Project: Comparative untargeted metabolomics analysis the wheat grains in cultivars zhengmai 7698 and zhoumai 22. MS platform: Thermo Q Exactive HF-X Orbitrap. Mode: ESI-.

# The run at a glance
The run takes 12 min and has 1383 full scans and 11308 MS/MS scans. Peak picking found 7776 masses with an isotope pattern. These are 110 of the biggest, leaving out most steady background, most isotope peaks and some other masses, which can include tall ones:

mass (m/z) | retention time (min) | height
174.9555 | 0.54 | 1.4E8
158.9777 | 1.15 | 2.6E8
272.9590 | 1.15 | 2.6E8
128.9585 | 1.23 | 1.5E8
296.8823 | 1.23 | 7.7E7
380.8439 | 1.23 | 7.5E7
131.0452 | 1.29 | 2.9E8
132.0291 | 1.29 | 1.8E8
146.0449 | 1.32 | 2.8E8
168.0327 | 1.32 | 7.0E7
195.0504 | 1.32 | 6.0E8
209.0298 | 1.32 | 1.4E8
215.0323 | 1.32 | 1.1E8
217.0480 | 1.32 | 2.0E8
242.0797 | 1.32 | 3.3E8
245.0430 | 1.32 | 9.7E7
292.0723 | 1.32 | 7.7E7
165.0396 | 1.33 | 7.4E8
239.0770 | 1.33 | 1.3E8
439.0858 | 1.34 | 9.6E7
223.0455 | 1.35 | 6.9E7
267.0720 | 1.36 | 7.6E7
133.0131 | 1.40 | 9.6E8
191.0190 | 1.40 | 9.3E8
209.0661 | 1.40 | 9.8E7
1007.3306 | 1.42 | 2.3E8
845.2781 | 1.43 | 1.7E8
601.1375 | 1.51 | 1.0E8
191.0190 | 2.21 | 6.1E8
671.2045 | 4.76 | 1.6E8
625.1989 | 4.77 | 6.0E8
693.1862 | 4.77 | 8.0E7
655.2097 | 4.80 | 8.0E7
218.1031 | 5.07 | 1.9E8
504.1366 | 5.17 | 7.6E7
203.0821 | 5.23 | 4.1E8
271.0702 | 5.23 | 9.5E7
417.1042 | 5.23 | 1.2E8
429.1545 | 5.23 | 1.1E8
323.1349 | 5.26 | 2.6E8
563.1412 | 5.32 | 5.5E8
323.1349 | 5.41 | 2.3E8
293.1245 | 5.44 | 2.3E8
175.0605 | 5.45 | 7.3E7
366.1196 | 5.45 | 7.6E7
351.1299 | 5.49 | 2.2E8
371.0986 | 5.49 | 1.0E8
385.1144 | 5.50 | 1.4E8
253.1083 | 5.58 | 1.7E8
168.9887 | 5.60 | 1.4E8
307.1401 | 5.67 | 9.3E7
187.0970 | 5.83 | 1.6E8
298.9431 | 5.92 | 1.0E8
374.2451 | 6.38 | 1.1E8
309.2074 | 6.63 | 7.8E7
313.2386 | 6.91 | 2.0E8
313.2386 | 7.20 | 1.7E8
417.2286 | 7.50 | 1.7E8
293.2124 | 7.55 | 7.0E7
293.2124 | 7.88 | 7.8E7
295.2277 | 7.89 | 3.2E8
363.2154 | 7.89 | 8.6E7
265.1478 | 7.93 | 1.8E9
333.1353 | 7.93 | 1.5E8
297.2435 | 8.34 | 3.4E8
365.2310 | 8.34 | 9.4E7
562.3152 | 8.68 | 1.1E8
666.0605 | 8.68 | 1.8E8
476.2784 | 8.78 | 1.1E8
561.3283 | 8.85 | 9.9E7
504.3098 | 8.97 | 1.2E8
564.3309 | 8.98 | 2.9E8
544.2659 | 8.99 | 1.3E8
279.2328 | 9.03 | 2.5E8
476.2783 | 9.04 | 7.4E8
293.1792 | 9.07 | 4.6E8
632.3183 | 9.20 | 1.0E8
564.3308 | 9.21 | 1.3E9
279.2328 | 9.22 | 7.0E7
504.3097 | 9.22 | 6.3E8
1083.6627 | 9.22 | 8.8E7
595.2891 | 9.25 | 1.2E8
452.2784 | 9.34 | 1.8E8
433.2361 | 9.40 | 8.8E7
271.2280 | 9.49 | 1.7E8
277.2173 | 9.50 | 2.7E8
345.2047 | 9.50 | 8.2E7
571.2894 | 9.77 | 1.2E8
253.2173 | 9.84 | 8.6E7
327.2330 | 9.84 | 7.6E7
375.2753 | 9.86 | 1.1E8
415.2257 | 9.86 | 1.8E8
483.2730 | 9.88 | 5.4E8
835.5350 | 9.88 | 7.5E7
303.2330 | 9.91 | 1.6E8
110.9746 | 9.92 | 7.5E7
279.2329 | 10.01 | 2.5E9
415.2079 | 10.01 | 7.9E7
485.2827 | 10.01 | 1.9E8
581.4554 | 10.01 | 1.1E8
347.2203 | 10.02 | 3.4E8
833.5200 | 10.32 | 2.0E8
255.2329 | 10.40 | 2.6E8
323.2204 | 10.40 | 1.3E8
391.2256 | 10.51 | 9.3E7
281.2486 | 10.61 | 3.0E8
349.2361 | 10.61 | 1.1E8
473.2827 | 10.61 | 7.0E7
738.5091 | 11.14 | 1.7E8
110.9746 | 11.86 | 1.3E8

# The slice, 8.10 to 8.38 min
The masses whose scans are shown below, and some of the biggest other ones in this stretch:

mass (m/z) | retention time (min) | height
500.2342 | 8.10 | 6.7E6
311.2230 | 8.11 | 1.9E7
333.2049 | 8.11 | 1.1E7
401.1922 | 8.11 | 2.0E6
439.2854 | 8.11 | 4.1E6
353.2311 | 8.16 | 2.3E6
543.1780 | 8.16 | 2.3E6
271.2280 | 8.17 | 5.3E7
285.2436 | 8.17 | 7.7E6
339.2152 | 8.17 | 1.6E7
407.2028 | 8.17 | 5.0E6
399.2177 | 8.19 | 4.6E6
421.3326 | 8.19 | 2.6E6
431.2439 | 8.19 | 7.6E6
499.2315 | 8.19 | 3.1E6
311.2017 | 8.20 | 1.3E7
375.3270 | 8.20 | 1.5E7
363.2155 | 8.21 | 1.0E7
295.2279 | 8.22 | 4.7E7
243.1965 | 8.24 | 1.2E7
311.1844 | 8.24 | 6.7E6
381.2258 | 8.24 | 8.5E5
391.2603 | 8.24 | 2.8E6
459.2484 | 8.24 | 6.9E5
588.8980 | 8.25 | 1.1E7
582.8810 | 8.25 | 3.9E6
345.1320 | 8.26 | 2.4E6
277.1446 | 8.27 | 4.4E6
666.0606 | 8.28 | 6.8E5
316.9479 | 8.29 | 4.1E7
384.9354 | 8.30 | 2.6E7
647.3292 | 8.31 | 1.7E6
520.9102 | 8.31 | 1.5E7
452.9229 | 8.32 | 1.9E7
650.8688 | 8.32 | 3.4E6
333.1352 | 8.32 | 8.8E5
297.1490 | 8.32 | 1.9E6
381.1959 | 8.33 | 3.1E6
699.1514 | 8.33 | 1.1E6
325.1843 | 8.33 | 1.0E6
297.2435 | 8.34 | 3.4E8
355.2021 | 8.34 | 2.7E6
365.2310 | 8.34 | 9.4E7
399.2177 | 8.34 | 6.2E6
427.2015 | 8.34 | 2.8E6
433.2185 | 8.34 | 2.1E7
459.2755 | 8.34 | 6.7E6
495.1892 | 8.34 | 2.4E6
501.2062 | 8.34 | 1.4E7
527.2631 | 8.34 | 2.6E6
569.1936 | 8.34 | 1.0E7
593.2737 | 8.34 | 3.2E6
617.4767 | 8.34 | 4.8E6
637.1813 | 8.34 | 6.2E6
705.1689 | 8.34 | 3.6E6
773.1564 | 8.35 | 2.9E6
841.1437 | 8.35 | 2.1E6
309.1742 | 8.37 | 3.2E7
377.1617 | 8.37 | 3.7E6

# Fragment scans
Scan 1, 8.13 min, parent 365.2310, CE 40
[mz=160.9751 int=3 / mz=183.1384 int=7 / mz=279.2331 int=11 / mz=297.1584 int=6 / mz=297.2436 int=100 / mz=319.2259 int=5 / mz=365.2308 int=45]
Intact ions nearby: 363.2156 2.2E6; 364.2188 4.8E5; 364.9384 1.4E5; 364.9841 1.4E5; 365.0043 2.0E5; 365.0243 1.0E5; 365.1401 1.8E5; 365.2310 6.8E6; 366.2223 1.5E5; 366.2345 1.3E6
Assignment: Composition C19H34NaO5-; not identified further. Another ion of the same compound would help confirm this.

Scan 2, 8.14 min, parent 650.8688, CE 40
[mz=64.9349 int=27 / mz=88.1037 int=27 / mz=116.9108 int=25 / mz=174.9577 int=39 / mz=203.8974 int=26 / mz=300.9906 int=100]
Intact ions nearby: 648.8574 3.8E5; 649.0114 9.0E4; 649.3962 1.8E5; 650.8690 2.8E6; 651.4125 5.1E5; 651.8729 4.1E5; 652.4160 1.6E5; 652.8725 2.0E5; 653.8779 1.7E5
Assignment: Reads as inorganic or metal-containing ion. A better scan would help confirm this. Confidence 0.78.

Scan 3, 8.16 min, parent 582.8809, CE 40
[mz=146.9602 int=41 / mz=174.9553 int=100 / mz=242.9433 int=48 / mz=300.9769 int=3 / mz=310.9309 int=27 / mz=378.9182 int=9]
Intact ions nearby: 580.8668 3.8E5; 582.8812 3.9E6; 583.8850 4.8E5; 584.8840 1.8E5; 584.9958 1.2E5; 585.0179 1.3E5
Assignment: Reads as inorganic or metal-containing ion. Confidence 0.80.

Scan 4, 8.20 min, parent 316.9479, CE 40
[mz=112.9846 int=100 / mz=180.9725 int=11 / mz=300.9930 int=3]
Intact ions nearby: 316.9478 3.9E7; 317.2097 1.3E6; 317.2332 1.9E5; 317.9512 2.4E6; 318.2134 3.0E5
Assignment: Likely salt cluster ion: C5HO6F6Na2-. Confidence 0.95.

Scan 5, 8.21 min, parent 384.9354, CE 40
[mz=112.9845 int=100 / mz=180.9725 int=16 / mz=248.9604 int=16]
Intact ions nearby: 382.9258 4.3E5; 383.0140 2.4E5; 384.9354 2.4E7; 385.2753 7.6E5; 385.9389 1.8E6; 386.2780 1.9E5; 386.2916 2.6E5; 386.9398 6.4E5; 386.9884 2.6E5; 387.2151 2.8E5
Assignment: Likely salt cluster ion: C6O6F9Na2-. Confidence 0.96.

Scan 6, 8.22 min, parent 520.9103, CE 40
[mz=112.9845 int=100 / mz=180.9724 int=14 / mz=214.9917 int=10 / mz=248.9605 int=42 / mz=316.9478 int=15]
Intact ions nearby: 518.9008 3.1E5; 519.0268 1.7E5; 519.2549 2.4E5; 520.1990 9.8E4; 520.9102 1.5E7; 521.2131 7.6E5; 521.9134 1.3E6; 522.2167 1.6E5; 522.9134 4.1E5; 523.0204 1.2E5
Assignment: Reads as inorganic or metal-containing ion. Confidence 0.80.

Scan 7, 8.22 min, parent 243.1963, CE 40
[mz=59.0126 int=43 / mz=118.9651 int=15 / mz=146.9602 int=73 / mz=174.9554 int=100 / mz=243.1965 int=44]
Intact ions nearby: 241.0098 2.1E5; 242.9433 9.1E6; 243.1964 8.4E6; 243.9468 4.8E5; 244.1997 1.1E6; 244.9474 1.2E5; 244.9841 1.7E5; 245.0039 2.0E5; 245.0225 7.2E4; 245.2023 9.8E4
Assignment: Reads as inorganic or metal-containing ion. Confidence 0.80. The spectrum may be mixed.

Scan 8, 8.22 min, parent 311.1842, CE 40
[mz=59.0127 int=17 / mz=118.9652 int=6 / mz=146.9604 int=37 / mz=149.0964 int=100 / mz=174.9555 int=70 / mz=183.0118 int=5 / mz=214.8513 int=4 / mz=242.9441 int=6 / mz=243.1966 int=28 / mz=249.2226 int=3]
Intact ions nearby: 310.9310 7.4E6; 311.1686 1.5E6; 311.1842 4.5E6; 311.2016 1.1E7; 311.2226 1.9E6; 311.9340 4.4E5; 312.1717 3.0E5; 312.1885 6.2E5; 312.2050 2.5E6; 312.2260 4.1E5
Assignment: Tentative composition C15H28NaO5-. Another ion of the same compound would help confirm this. The spectrum may be mixed.

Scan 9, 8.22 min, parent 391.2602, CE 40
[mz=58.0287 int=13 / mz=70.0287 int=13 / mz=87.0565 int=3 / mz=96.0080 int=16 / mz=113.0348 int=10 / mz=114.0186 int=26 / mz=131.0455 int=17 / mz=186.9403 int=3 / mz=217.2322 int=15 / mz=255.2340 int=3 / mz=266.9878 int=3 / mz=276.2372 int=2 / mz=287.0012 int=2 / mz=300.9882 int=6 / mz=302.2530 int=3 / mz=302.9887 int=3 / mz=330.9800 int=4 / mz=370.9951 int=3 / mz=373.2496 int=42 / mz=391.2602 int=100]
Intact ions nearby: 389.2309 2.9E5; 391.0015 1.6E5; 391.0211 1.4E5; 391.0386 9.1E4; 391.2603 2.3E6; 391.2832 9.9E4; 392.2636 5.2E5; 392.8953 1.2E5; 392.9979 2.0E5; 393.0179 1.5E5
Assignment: No confident formula. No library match.

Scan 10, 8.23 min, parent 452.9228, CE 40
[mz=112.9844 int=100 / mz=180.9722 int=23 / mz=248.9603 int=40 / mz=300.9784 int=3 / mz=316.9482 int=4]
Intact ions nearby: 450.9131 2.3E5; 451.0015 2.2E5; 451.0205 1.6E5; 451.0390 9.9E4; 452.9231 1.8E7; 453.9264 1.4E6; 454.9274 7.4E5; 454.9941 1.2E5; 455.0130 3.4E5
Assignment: Reads as inorganic or metal-containing ion. Confidence 0.80.

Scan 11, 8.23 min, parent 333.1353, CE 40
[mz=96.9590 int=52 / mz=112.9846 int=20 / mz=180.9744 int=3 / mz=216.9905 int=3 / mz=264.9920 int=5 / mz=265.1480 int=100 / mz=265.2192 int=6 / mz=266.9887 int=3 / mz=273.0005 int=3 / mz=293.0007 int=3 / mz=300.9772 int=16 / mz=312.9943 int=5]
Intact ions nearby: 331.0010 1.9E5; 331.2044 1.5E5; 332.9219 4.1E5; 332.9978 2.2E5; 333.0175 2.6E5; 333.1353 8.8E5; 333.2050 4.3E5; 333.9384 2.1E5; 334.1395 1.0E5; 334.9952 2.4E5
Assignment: Composition C13H26NaO6S-; not identified further. Another ion of the same compound would help confirm this. The spectrum may be mixed.

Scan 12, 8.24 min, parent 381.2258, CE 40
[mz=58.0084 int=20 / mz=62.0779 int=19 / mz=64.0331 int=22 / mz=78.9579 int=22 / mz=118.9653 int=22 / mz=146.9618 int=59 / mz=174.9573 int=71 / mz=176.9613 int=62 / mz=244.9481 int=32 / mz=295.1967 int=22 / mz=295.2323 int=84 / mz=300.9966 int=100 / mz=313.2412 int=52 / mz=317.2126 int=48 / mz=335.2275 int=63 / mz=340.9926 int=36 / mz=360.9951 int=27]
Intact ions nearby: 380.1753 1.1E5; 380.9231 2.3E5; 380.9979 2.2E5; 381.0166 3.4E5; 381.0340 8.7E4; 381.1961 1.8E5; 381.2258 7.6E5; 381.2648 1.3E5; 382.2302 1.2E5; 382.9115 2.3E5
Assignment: Tentative composition C19H34NaO6-. Another ion of the same compound would help confirm this. Some main peaks are unassigned, so the spectrum may be mixed. The spectrum may be mixed.

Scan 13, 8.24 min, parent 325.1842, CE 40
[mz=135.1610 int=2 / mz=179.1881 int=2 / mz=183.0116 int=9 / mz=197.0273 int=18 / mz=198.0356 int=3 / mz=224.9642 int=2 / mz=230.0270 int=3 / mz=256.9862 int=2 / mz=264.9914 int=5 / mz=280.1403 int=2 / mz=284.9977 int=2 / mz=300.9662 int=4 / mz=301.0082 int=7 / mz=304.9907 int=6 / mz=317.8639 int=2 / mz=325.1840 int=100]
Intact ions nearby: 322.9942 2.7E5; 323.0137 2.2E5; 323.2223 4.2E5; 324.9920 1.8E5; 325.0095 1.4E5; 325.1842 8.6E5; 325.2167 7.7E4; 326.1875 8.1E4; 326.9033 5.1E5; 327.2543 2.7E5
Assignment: Ion C18H29O3S-, likely [M-H]- of C18H30O3S; structure open.

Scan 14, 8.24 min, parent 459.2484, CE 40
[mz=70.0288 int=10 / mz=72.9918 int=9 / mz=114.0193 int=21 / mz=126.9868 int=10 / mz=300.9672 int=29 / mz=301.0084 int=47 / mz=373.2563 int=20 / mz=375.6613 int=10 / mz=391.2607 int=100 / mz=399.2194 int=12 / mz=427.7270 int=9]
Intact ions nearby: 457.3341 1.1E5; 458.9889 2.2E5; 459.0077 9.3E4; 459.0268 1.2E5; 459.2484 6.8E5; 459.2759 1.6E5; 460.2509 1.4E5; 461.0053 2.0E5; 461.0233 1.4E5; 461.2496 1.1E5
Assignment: Tentative composition C23H36N2NaO6-. Another ion of the same compound would help confirm this.

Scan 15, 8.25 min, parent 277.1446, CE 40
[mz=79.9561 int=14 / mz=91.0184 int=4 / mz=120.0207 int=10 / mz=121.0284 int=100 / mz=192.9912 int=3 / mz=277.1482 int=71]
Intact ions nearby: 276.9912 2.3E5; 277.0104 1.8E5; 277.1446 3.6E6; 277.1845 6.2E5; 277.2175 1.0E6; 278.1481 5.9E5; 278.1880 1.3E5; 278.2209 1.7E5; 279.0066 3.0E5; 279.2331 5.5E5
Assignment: Formula candidates: C16H21O4-, score 0.92. The first would be C16H22O4 as [M-H]-. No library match.

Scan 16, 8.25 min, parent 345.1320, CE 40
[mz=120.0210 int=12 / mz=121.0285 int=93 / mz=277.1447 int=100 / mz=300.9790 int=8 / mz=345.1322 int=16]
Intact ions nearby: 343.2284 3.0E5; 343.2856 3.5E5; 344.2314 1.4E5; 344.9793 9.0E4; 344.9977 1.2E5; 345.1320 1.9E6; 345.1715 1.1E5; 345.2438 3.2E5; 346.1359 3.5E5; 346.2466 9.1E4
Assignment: Ion C17H22NaO6-, likely [M-H+HCOONa]- of C16H22O4; structure open. Another ion of the same compound would help confirm this. Confidence 0.87.
Peaks:
120.0210 C7H4O2-•
121.0285 C7H5O2-
345.1322 precursor

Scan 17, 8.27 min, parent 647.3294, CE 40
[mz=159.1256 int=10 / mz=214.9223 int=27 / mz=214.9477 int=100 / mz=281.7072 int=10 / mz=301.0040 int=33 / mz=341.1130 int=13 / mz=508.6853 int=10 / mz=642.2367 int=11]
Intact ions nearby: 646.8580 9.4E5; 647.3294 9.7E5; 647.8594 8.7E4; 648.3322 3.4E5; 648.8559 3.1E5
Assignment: Tentative composition C31H51O14-. Another ion of the same compound would help confirm this. Some main peaks are unassigned, so the spectrum may be mixed. The spectrum may be mixed.

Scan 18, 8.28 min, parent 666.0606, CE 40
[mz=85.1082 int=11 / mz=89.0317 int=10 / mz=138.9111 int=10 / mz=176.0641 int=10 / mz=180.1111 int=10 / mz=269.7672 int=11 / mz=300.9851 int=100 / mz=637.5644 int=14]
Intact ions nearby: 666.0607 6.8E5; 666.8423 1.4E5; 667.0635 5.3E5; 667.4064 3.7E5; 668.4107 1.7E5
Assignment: Reads as inorganic or metal-containing ion. Confidence 0.65.

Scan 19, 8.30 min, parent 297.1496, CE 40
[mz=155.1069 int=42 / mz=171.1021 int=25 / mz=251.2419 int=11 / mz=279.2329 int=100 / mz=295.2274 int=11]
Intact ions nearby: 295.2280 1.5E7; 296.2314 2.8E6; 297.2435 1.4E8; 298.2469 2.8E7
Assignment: No confident formula. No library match. The spectrum may be mixed.

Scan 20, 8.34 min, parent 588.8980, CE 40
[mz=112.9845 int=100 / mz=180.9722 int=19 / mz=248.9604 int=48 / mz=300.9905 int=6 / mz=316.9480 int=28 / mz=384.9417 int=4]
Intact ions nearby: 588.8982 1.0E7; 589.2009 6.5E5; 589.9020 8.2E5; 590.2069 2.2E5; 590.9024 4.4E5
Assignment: Reads as inorganic or metal-containing ion. Confidence 0.80.

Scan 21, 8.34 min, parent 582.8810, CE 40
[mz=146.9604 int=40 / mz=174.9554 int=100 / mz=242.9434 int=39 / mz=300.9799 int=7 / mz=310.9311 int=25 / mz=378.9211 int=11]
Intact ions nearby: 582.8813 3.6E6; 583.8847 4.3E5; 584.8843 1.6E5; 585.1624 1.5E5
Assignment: Reads as inorganic or metal-containing ion. Confidence 0.80.

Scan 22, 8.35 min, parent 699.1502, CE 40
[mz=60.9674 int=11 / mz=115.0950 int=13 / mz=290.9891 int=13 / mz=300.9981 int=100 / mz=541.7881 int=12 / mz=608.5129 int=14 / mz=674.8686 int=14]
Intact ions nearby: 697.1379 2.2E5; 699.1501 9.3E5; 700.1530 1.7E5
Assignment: Formula candidates: C21H36N2O22P-, score 0.24. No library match.

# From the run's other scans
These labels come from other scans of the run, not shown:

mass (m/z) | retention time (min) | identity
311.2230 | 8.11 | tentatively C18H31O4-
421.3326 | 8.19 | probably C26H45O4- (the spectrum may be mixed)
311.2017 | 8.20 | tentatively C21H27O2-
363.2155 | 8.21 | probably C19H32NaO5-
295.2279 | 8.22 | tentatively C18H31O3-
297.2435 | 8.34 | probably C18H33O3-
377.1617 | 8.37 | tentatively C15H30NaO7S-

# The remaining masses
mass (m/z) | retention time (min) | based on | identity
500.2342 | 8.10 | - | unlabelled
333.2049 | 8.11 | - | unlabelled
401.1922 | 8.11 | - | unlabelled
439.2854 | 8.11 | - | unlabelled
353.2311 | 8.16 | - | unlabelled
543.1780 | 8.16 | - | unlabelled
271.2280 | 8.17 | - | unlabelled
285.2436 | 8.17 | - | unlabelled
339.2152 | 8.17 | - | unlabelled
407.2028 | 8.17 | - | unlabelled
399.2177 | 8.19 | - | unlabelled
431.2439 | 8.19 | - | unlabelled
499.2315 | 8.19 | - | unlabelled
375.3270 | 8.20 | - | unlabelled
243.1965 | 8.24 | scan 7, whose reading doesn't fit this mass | unlabelled
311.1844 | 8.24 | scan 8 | tentatively C15H28NaO5- (the spectrum may be mixed)
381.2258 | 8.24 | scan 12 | tentatively C19H34NaO6- (the spectrum may be mixed)
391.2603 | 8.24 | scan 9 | unlabelled
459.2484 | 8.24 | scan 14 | tentatively C23H36N2NaO6-
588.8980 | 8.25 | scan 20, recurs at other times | probably an inorganic or metal-containing ion (perhaps background, or a peak's tail)
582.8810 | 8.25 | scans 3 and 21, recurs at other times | probably an inorganic or metal-containing ion (perhaps background, or a peak's tail)
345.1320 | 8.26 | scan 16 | probably C16H22O4 [M-H+HCOONa]-
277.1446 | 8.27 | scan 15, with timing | probably [M-H]- of the molecule that gives 345.1320 (C16H22O4)
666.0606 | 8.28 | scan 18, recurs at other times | probably an inorganic or metal-containing ion (perhaps background, or a peak's tail)
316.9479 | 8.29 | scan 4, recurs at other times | probably a salt cluster ion (perhaps background, or a peak's tail)
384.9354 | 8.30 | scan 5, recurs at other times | probably a salt cluster ion (perhaps background, or a peak's tail)
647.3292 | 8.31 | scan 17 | tentatively C31H51O14- (the spectrum may be mixed)
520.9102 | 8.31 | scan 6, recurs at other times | probably an inorganic or metal-containing ion (perhaps background, or a peak's tail)
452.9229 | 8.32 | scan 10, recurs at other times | probably an inorganic or metal-containing ion (perhaps background, or a peak's tail)
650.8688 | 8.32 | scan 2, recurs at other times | probably an inorganic or metal-containing ion (perhaps background, or a peak's tail)
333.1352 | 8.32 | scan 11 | probably C13H26NaO6S- (the spectrum may be mixed)
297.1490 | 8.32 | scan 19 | unlabelled
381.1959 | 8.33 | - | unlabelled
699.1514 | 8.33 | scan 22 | unlabelled
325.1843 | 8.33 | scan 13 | probably C18H30O3S [M-H]-
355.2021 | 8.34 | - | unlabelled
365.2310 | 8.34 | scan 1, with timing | probably [M-H+HCOONa]- of the molecule that gives 297.2435 (C18H34O3)
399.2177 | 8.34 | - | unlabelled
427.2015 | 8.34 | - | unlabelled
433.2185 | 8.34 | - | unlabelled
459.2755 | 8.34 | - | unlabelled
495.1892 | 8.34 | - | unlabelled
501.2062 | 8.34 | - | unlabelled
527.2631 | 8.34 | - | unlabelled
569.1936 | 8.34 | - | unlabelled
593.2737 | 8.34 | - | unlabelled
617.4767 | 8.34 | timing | probably [2M+Na-2H]- of the molecule that gives 297.2435 (C18H34O3)
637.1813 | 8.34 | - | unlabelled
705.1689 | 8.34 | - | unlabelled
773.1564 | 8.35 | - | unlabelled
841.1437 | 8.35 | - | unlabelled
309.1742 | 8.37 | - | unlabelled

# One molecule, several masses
- At 8.26 min, 2 masses probably come from one molecule, C16H22O4: 345.1320 [M-H+HCOONa]- and 277.1446 [M-H]-.
- At 8.34 min, 3 masses probably come from one molecule, C18H34O3: 297.2435 [M-H]-, 365.2310 [M-H+HCOONa]- and 617.4767 [2M+Na-2H]-.